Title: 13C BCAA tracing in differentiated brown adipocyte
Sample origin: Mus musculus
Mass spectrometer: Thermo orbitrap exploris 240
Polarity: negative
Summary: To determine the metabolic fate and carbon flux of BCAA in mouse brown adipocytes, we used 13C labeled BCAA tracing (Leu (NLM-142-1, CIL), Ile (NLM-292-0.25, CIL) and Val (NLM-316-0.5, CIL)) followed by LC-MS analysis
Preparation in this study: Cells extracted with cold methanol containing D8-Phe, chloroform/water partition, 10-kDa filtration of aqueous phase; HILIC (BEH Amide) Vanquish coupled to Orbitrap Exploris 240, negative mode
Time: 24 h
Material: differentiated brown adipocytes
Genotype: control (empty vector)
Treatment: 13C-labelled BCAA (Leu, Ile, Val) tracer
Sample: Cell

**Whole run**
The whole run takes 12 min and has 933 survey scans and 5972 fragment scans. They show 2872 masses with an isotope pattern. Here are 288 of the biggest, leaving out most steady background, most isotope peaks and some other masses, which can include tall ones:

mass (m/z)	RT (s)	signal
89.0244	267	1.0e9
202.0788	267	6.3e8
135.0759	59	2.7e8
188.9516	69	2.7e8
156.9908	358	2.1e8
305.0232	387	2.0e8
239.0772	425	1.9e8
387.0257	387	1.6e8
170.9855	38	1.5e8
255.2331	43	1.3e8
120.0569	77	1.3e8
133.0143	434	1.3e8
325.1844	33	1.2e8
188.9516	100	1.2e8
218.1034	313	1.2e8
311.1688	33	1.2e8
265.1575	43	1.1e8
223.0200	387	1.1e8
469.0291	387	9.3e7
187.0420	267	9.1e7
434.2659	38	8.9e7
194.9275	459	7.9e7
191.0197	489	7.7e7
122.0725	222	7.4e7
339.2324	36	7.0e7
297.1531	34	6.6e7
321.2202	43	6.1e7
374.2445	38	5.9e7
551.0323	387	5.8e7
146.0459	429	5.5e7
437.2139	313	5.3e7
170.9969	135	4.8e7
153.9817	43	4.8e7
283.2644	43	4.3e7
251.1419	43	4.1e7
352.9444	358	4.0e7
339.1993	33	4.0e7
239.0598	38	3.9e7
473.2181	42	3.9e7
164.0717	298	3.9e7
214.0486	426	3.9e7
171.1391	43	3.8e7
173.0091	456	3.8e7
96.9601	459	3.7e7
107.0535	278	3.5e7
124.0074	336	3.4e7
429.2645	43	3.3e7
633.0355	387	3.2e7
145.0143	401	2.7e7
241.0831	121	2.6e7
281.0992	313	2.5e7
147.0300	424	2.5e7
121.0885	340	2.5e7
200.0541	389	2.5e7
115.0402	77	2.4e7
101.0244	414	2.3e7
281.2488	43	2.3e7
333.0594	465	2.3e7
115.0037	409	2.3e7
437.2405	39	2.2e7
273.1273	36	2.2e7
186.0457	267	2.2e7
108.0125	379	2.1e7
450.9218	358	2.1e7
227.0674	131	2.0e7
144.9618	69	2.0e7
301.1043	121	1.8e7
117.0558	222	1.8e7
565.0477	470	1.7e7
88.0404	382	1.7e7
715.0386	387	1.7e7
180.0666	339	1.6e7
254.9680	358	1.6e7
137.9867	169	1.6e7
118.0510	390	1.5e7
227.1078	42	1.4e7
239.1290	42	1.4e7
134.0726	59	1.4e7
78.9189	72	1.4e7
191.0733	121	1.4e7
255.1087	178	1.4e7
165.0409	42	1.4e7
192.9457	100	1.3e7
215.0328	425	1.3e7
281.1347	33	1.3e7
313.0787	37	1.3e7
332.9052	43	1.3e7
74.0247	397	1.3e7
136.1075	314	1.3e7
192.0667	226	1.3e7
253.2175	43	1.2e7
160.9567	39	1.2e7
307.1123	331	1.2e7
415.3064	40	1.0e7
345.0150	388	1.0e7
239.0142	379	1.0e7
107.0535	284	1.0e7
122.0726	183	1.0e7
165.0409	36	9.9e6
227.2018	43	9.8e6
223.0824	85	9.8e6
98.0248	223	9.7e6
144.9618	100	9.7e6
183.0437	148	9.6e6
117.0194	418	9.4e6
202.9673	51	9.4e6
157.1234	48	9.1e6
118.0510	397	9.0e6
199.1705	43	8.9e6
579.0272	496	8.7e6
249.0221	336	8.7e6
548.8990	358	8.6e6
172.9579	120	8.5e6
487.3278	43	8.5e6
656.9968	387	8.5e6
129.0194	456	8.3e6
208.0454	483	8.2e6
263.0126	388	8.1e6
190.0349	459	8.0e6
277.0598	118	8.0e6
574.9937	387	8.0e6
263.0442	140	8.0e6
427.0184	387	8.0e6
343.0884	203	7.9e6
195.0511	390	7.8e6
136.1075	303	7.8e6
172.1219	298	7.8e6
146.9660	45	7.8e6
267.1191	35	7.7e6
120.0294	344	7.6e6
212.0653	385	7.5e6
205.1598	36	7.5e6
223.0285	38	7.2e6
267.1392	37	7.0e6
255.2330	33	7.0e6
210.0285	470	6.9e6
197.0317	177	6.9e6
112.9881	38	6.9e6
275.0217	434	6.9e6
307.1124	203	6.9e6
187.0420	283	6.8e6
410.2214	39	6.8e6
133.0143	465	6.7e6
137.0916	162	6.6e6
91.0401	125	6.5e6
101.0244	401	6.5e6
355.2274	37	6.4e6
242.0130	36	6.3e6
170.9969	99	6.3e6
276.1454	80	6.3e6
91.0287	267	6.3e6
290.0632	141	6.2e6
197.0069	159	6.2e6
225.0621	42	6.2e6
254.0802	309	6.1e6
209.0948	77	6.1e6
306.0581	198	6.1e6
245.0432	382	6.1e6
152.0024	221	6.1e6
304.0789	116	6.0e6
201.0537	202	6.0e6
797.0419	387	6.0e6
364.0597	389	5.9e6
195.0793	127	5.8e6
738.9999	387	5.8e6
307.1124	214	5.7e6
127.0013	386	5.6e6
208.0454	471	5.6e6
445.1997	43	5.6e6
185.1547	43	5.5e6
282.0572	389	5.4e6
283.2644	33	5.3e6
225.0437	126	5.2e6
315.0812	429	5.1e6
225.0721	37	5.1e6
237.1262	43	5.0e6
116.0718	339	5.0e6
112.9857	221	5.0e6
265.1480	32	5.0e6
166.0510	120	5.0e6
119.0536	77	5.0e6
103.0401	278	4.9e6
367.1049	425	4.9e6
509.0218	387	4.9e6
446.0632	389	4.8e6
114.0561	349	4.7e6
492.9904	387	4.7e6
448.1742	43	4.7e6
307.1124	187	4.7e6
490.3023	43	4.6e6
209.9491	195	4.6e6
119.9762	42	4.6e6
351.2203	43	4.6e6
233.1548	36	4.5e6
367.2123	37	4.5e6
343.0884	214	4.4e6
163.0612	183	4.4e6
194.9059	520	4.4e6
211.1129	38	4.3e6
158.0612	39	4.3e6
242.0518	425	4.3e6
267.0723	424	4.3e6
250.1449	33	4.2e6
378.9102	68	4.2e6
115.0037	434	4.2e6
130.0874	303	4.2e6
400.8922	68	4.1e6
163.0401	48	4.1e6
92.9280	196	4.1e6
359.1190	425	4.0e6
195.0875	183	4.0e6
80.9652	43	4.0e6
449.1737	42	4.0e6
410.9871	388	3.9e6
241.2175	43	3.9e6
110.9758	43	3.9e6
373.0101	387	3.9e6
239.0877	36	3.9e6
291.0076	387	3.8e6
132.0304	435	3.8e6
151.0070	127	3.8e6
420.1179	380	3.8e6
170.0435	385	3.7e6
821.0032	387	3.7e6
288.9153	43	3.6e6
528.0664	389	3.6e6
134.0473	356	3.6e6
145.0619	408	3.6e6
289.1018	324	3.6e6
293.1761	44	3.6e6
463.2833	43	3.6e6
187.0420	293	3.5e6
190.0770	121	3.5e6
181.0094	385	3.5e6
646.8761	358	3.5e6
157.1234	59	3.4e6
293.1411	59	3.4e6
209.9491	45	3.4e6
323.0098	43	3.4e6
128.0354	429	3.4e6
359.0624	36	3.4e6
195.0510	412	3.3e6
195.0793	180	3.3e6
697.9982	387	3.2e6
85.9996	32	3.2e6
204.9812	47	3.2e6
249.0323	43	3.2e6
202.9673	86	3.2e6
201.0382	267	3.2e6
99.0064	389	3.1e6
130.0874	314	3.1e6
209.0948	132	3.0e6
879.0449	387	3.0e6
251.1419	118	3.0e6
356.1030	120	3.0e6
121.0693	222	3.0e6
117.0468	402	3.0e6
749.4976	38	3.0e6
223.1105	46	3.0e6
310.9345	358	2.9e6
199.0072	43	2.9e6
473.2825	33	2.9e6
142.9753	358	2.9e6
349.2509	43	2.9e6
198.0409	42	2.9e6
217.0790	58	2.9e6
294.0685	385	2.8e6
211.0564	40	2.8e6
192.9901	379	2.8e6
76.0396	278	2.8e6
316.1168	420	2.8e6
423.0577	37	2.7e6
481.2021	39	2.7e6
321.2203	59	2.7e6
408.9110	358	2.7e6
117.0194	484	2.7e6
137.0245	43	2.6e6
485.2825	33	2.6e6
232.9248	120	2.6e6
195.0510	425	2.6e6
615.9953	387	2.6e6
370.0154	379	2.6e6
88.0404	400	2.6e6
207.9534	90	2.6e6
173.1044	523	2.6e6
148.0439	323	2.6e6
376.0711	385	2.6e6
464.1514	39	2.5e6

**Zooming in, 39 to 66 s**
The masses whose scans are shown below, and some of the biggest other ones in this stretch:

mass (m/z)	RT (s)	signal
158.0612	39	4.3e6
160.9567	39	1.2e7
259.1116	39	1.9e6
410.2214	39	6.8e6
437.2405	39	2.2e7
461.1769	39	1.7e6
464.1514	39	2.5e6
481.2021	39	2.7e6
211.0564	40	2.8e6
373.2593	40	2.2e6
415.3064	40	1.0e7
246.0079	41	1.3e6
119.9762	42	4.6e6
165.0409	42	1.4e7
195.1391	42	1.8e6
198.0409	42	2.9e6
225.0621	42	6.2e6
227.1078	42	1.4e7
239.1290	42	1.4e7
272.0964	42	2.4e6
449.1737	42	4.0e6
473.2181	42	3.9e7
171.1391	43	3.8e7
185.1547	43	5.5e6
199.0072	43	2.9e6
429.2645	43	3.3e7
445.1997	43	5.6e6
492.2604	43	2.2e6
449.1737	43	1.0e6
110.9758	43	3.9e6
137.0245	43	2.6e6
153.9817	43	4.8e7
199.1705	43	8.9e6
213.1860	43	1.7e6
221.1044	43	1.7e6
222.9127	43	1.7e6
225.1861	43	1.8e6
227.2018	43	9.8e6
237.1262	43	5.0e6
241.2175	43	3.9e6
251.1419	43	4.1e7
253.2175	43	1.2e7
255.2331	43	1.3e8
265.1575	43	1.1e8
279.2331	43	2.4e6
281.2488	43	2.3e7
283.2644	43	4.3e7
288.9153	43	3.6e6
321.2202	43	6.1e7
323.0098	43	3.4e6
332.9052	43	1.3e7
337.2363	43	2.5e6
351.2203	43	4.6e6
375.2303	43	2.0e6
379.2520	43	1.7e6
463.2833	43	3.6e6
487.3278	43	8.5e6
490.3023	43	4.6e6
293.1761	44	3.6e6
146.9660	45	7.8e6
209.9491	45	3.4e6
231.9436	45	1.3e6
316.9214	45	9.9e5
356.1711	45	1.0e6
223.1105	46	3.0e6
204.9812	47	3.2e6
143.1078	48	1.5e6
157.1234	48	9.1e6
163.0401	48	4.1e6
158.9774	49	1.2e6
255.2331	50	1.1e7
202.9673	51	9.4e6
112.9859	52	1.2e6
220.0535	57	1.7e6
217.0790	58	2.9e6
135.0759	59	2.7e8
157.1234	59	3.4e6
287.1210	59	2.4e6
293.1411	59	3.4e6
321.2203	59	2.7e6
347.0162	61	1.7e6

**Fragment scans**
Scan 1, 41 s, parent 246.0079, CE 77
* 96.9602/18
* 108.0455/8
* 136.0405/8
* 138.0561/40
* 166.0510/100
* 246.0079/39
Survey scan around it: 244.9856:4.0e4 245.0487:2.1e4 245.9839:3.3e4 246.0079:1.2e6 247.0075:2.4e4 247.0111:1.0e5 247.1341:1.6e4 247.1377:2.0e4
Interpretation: Ion C8H8NO6S-, likely [M-H]- of C8H9NO6S; structure open. Estimated probability 1.00.
Chance of each structure for C8H9NO6S [M-H]-:
  Cc1ncc(CO)c(C=O)c1OS(=O)(=O)O, p=0.14
  not listed, p=0.86
Peaks:
  m/z 96.9602 HO4S-
  m/z 108.0455 C6H6NO-
  m/z 136.0405 C7H6NO2-
  m/z 138.0561 C7H8NO2-
  m/z 166.0510 C8H8NO3-
  m/z 246.0079 C8H8NO6S- precursor

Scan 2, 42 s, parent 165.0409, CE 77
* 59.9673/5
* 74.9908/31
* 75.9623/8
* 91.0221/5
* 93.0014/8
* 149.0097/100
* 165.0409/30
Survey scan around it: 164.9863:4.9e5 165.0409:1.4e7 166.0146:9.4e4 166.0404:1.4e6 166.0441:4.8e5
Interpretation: Candidate ion formulas, none certain: C6H13OS2- 0.51. Top candidate: [M-H]- of C6H14OS2. If C6H13OS2-: assigned product ions: 149.0097 C5H9OS2-, 91.0221 C3H7OS-, 74.9908 C2H3OS-.

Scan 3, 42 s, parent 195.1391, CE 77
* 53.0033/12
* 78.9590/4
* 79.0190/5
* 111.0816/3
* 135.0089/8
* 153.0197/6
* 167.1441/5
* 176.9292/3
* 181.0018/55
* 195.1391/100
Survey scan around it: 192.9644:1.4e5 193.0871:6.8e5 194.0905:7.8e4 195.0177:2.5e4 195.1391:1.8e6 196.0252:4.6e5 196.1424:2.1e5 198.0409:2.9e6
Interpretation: Ion C12H19O2-, likely [M-H]- of C12H20O2; structure open.

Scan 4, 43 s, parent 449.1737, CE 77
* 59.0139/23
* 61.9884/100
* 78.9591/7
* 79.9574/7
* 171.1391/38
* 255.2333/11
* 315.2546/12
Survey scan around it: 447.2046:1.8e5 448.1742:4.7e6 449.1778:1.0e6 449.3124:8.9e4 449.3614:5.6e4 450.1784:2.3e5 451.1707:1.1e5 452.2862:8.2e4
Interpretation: Small ions: 171.1391 C10H19O2-, 59.0139 C2H3O2-.

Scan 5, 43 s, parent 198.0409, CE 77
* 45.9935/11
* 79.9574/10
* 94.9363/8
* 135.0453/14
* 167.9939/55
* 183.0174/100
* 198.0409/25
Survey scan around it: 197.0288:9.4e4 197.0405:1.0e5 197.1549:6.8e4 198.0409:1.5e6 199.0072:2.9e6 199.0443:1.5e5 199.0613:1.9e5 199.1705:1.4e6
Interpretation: Ion C8H8NO5-, likely [M-H]- of C8H9NO5; structure open. Estimated probability 0.99.
Chance of each structure for C8H9NO5 [M-H]-:
  2,6-dimethoxy-4-nitrophenol, COc1cc([N+](=O)[O-])cc(OC)c1O, p=0.10
  2,3-dimethoxy-4-nitrophenol, COc1c(O)ccc([N+](=O)[O-])c1OC, p=0.03
  not listed, p=0.87
Peaks:
  m/z 183.0174 C7H5NO5-•
  m/z 198.0409 C8H8NO5- precursor

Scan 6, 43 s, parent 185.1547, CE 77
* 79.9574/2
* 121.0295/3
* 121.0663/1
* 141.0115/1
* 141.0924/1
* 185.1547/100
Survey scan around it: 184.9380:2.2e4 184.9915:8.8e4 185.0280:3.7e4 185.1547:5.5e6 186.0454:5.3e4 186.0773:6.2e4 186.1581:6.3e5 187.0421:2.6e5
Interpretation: Ion C11H21O2-, likely [M-H]- of C11H22O2; structure open.

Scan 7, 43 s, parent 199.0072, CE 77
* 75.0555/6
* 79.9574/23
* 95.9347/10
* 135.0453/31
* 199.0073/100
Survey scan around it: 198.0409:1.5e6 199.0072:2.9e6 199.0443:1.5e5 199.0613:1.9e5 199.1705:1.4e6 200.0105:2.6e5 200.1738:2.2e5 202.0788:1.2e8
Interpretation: Ion C8H7O4S-, likely [M-H]- of C8H8O4S; structure open. Estimated probability 0.89.
Chance of each structure for C8H8O4S [M-H]-:
  4-acetylbenzenesulfonic acid, CC(=O)c1ccc(S(=O)(=O)O)cc1, p=0.25
  4-ethenoxybenzenesulfonic acid, C=COc1ccc(S(=O)(=O)O)cc1, p=0.04
  not listed, p=0.71
Peaks:
  m/z 135.0453 C8H7O2-
  m/z 199.0073 C8H7O4S- precursor

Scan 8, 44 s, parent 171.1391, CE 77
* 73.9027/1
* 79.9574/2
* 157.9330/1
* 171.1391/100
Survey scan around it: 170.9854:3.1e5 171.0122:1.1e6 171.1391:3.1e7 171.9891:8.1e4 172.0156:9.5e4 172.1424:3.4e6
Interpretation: Ion formula C10H19O2-; adduct and structure open.

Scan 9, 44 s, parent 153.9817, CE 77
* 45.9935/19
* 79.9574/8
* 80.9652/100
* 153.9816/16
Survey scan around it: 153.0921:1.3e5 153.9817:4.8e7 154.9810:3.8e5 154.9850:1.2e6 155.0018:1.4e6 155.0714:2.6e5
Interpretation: [M-H]- of C2H5NO5S, probably 2-nitroethanesulfonic acid, O=[N+]([O-])CCS(=O)(=O)O. Estimated probability 0.80. Class: Organic sulfonic acids and derivatives.
Chance of each structure for C2H5NO5S [M-H]-:
  2-nitroethanesulfonic acid, O=[N+]([O-])CCS(=O)(=O)O, p=0.80
  not listed, p=0.20
Peaks:
  m/z 80.9652 HO3S-
  m/z 153.9816 C2H4NO5S- precursor

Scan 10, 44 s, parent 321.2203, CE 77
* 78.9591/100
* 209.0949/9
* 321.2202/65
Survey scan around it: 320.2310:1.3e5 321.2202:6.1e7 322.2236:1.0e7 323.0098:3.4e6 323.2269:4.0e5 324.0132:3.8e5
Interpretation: Ion C16H34O4P-, likely [M-H]- of C16H35O4P; structure open. Estimated probability 0.98. Class: Organic phosphoric acids and derivatives.
Peaks:
  m/z 78.9591 O3P-
  m/z 209.0949 C8H18O4P-
  m/z 321.2202 C16H34O4P- precursor

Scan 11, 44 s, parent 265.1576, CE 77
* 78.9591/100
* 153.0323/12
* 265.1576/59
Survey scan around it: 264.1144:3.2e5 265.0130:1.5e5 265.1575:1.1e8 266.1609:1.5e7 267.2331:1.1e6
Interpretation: Ion C12H26O4P-, likely [M-H]- of C12H27O4P; structure open. Estimated probability 1.00.
Chance of each structure for C12H27O4P [M-H]-:
  Tributyl phosphate, CCCCOP(=O)(OCCCC)OCCCC, p=0.26
  butyl octyl hydrogen phosphate, CCCCCCCCOP(=O)(O)OCCCC, p=0.08
  not listed, p=0.66
Peaks:
  m/z 78.9591 O3P-
  m/z 153.0323 C4H10O4P-
  m/z 265.1576 C12H26O4P- precursor

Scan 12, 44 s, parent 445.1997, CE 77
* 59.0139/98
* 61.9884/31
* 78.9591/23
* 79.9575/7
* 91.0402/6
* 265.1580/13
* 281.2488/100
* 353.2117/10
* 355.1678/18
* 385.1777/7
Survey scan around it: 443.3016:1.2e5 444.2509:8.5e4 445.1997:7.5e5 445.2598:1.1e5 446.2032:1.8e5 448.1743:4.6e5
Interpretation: Small ions: 91.0402 C3H7O3-, 59.0139 C2H3O2-.

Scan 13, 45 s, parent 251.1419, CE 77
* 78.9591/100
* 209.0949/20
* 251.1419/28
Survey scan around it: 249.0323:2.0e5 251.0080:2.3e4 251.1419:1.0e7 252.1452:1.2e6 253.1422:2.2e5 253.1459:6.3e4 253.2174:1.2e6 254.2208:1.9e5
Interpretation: Ion C11H24O4P-, likely [M-H]- of C11H25O4P; structure open. Estimated probability 0.99.
Chance of each structure for C11H25O4P [M-H]-:
  octyl propan-2-yl hydrogen phosphate, CCCCCCCCOP(=O)(O)OC(C)C, p=0.17
  CCCCC(CC)COP(=O)(O)OC(C)C (in silico), p=0.06
  not listed, p=0.77
Peaks:
  m/z 78.9591 O3P-
  m/z 209.0949 C8H18O4P-
  m/z 251.1419 C11H24O4P- precursor

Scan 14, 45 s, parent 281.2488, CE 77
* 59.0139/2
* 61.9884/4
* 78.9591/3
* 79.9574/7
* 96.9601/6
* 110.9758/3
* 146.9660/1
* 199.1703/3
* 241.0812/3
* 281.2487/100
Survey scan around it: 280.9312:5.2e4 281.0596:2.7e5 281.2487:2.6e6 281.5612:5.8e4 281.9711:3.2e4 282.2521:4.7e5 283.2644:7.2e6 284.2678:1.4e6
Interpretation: Ion formula C18H33O2-; adduct and structure open.

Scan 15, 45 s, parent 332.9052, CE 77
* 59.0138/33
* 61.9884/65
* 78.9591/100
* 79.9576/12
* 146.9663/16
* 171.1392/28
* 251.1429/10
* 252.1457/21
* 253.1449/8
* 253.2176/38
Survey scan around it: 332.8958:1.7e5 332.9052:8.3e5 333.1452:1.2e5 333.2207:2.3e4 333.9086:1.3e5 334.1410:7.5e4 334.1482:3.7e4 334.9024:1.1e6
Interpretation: Small ions: 59.0138 C2H3O2-.

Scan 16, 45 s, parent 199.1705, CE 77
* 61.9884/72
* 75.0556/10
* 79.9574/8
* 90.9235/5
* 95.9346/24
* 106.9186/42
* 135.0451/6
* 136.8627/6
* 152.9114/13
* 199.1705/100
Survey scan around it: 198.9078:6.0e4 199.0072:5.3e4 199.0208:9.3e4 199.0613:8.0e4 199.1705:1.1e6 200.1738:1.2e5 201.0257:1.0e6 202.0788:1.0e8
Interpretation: Appears at about the same time as scan 14, which has this ion among its fragments, so it may be a piece formed before the scan. From this scan alone: Best ion formula, uncertain: C12H23O2-. Much of the strong signal is not assigned to this ion.

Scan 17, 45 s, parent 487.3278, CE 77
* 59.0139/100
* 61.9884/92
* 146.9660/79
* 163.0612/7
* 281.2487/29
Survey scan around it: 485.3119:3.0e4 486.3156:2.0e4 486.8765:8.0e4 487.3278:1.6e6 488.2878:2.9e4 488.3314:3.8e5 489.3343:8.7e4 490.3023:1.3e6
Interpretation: Best ion formula, uncertain: C26H47O8-. Much of the strong signal is not assigned to this ion.

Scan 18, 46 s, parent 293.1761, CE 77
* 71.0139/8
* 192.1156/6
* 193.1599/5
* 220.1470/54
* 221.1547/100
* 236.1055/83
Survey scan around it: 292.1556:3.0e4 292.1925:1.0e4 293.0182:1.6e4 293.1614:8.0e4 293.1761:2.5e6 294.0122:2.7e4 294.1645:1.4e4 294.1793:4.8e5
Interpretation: [M-H]- of C17H26O4; a weak lead is CC(C)(C)C1=CC(O)(CCC(=O)O)C=C(C(C)(C)C)C1=O or something close to it. Estimated probability 0.52. Class: Prenol lipids.
Chance of each structure for C17H26O4 [M-H]-:
  CC(C)(C)C1=CC(O)(CCC(=O)O)C=C(C(C)(C)C)C1=O, p=0.48
  2-(3,5-ditert-butyl-4-hydroxyphenoxy)propanoic acid, CC(Oc1cc(C(C)(C)C)c(O)c(C(C)(C)C)c1)C(=O)O, p=0.10
  not listed, p=0.42
Peaks:
  m/z 71.0139 C3H3O2-
  m/z 193.1599 C13H21O-
  m/z 220.1470 C14H20O2-•
  m/z 221.1547 C14H21O2-
  m/z 236.1055 C13H16O4-•

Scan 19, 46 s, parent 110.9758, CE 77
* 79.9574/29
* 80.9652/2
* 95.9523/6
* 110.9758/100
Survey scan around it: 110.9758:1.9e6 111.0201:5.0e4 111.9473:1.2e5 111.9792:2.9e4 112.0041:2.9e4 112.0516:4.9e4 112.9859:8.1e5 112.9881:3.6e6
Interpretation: [M-H]- of CH4O4S, probably Methyl bisulfate, COS(=O)(=O)O. Estimated probability 0.81. Class: Organic sulfuric acids and derivatives.
Chance of each structure for CH4O4S [M-H]-:
  Methyl bisulfate, COS(=O)(=O)O, p=0.81
  not listed, p=0.19
Peaks:
  m/z 80.9652 HO3S-
  m/z 110.9758 CH3O4S- precursor

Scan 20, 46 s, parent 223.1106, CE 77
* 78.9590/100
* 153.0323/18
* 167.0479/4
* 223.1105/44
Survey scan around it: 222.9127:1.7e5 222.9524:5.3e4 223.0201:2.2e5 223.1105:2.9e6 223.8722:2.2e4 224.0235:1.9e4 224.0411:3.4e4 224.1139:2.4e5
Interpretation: Ion C9H20O4P-, likely [M-H]- of C9H21O4P; structure open. Estimated probability 0.99.
Peaks:
  m/z 78.9590 O3P-
  m/z 153.0323 C4H10O4P-
  m/z 167.0479 C5H12O4P-
  m/z 223.1105 C9H20O4P- precursor

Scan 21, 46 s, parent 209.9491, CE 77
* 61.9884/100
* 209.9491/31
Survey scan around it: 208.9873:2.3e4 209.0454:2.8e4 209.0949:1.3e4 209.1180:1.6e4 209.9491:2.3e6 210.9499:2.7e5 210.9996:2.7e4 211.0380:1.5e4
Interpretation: Likely inorganic or metal-containing ion. A better scan would help confirm this. Estimated probability 0.78.

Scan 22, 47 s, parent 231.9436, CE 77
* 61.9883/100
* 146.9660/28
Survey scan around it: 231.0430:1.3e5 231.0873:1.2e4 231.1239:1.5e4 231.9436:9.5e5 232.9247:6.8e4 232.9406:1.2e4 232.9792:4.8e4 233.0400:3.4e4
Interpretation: Likely inorganic or metal-containing ion. Estimated probability 0.80.

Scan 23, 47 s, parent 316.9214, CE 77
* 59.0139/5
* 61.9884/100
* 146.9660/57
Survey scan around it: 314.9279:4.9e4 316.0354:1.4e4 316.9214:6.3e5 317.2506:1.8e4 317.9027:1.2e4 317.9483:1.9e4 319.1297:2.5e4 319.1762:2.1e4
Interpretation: Likely salt cluster ion: N4O12Na3-. Estimated probability 0.91.

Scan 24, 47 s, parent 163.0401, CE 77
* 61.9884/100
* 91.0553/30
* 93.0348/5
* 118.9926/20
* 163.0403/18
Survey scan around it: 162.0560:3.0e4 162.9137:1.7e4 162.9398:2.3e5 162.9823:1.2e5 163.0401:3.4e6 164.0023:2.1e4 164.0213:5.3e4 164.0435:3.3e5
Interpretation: Ion formula C9H7O3-; adduct and structure open. Much of the strong signal is not assigned to this ion.

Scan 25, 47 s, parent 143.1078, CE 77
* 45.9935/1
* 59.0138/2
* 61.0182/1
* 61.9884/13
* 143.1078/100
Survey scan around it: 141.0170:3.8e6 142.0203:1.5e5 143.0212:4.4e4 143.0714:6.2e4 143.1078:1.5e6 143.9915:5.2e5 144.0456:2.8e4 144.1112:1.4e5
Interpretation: Ion formula C8H15O2-; adduct and structure open.

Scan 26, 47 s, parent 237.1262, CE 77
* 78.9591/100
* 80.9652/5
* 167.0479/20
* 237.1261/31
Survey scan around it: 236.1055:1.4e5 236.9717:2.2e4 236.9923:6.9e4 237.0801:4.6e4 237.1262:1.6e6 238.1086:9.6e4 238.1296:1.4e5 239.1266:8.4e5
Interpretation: Ion C10H22O4P-, likely [M-H]- of C10H23O4P; structure open. Estimated probability 0.99. Class: Organic phosphoric acids and derivatives.
Peaks:
  m/z 78.9591 O3P-
  m/z 167.0479 C5H12O4P-
  m/z 237.1261 C10H22O4P- precursor

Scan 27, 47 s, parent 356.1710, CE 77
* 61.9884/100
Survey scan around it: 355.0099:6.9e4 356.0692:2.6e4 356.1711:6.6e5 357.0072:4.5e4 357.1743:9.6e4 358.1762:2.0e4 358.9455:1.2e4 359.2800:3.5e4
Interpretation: Elutes with scan 18, and together they fit one molecule, C17H26O4, as [M-H]- there and [M+NO3]- here. So this ion is probably C17H26NO7-.

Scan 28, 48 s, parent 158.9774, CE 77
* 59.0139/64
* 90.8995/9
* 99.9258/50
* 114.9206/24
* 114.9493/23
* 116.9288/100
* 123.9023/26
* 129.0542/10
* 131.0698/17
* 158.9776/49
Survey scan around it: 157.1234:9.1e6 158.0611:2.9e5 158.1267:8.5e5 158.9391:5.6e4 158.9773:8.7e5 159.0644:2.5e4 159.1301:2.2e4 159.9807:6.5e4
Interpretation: Ion formula C7H5Cl2-; adduct and structure open. Possibly formed in the source. Much of the strong signal is not assigned to this ion.

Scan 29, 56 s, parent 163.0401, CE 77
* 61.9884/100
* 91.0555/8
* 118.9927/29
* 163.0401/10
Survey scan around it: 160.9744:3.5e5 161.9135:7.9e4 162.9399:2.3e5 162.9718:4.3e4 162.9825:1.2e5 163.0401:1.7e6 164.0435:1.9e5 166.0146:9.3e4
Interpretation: Ion formula C9H7O3-; adduct and structure open. Much of the strong signal is not assigned to this ion.

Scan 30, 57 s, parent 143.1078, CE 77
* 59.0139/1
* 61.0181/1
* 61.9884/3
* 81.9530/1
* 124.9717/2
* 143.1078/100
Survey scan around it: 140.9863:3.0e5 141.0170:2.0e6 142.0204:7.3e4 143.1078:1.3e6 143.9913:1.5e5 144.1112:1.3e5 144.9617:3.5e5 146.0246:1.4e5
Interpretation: Ion formula C8H15O2-; adduct and structure open.

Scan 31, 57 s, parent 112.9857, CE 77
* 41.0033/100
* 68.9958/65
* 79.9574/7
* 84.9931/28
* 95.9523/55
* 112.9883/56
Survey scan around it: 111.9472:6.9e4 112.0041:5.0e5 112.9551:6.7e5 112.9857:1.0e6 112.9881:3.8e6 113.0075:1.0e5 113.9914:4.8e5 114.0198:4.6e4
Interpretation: Losses from the precursor: CO2 to 68.9958. Small ions: 41.0033 C2HO-.

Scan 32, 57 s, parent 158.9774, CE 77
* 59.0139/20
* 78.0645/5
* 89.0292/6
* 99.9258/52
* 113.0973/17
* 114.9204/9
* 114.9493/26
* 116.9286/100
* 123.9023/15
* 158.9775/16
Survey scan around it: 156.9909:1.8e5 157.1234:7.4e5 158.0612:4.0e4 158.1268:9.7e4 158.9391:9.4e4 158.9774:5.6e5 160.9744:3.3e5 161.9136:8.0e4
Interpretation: Ion formula C7H5Cl2-; adduct and structure open. Possibly formed in the source. Much of the strong signal is not assigned to this ion.

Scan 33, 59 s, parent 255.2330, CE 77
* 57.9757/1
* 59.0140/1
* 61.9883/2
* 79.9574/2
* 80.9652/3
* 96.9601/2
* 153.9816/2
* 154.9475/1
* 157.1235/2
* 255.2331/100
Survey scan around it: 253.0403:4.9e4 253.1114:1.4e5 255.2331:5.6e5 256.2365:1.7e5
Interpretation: Best ion formula, uncertain: C16H31O2-.

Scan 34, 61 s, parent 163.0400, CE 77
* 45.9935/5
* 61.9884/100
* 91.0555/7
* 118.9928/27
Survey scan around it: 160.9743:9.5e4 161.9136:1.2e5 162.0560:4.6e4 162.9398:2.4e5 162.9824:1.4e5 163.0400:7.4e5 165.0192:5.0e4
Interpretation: Ion formula C9H7O3-; adduct and structure open. Much of the strong signal is not assigned to this ion.

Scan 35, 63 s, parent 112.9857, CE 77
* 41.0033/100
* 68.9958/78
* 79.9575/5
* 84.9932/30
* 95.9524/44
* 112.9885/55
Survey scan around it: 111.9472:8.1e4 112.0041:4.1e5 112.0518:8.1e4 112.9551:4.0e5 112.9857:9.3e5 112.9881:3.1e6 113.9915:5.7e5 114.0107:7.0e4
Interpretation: Losses from the precursor: CO2 to 68.9958. Small ions: 41.0033 C2HO-.

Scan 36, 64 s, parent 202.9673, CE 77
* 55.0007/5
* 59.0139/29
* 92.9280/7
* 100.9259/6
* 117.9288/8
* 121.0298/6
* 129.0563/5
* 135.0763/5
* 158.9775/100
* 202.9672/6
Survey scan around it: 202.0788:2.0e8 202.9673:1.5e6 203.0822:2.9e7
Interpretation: Ion C8H5Cl2O2-, likely [M-H]- of C8H6Cl2O2; structure open. A better scan would help confirm this. Estimated probability 0.83. The spectrum may be mixed.
Chance of each structure for C8H6Cl2O2 [M-H]-:
  2-(3,4-dichlorophenyl)acetic acid, O=C(O)Cc1ccc(Cl)c(Cl)c1, p=0.21
  2-chloro-6-(chloromethyl)benzoic acid, O=C(O)c1c(Cl)cccc1CCl, p=0.07
  2-(2,6-dichlorophenyl)acetic acid, O=C(O)Cc1c(Cl)cccc1Cl, p=0.04
  not listed, p=0.68
Peaks:
  m/z 59.0139 C2H3O2-
  m/z 121.0298 C7H5O2-
  m/z 158.9775 C7H5Cl2-
  m/z 202.9672 C8H5Cl2O2- precursor

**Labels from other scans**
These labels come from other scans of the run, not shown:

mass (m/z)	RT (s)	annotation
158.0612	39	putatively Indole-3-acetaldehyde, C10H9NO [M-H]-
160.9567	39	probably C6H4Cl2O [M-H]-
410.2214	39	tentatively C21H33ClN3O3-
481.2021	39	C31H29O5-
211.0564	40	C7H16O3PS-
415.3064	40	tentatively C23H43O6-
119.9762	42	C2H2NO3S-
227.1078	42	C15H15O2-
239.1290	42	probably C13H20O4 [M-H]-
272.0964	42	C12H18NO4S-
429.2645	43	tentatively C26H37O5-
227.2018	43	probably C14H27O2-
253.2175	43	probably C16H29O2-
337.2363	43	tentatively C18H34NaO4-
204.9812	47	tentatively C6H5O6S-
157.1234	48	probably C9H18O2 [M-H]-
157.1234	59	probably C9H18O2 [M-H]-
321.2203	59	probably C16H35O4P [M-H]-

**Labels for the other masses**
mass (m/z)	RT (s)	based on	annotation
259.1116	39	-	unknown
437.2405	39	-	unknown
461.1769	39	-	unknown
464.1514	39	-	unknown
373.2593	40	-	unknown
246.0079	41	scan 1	probably C8H9NO6S [M-H]-
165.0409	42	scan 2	unknown
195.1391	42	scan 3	probably C12H20O2 [M-H]-
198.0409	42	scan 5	probably C8H9NO5 [M-H]-
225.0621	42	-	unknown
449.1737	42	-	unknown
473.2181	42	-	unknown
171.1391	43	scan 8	probably C10H19O2-
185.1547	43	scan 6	probably C11H22O2 [M-H]-
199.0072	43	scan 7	probably C8H8O4S [M-H]-
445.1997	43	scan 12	unknown
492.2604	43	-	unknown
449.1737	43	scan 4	unknown
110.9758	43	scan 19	likely Methyl bisulfate, CH4O4S [M-H]-
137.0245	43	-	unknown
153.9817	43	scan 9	likely 2-nitroethanesulfonic acid, C2H5NO5S [M-H]-
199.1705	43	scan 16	tentatively C12H23O2- (the spectrum may be mixed)
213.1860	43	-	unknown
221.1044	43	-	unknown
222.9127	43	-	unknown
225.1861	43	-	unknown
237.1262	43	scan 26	probably C10H23O4P [M-H]-
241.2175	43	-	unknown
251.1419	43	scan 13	probably C11H25O4P [M-H]-
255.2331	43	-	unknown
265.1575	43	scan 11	probably C12H27O4P [M-H]-
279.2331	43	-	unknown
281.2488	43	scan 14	probably C18H33O2-
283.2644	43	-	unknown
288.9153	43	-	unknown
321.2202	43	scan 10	probably C16H35O4P [M-H]-
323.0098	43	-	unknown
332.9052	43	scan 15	unknown
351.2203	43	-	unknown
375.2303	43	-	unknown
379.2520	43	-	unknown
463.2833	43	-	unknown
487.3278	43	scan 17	tentatively C26H47O8- (the spectrum may be mixed)
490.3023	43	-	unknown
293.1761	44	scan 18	tentatively CC(C)(C)C1=CC(O)(CCC(=O)O)C=C(C(C)(C)C)C1=O or an isomer, C17H26O4 [M-H]-, usually a lab contaminant
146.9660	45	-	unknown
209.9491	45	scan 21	probably an inorganic or metal-containing ion
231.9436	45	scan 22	probably an inorganic or metal-containing ion
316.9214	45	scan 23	probably a salt cluster ion
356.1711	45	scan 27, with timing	probably [M+NO3]- of the molecule that gives 293.1761 (tentatively CC(C)(C)C1=CC(O)(CCC(=O)O)C=C(C(C)(C)C)C1=O or an isomer), usually a lab contaminant
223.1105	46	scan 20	probably C9H21O4P [M-H]-
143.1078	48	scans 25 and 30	probably C8H15O2-
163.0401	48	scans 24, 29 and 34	probably C9H7O3- (the spectrum may be mixed)
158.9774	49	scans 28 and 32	probably C7H5Cl2- (the spectrum may be mixed)
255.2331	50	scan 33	tentatively C16H31O2-
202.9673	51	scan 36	probably C8H6Cl2O2 [M-H]- (the spectrum may be mixed)
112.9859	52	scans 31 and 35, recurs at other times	unknown (perhaps background, or a peak's tail)
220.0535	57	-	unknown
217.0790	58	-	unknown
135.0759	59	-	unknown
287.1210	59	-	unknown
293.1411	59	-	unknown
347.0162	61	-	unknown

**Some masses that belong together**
- At 44 s, 2 masses probably come from one molecule, tentatively CC(C)(C)C1=CC(O)(CCC(=O)O)C=C(C(C)(C)C)C1=O or an isomer (C17H26O4), usually a lab contaminant: 293.1761 [M-H]- and 356.1711 [M+NO3]-.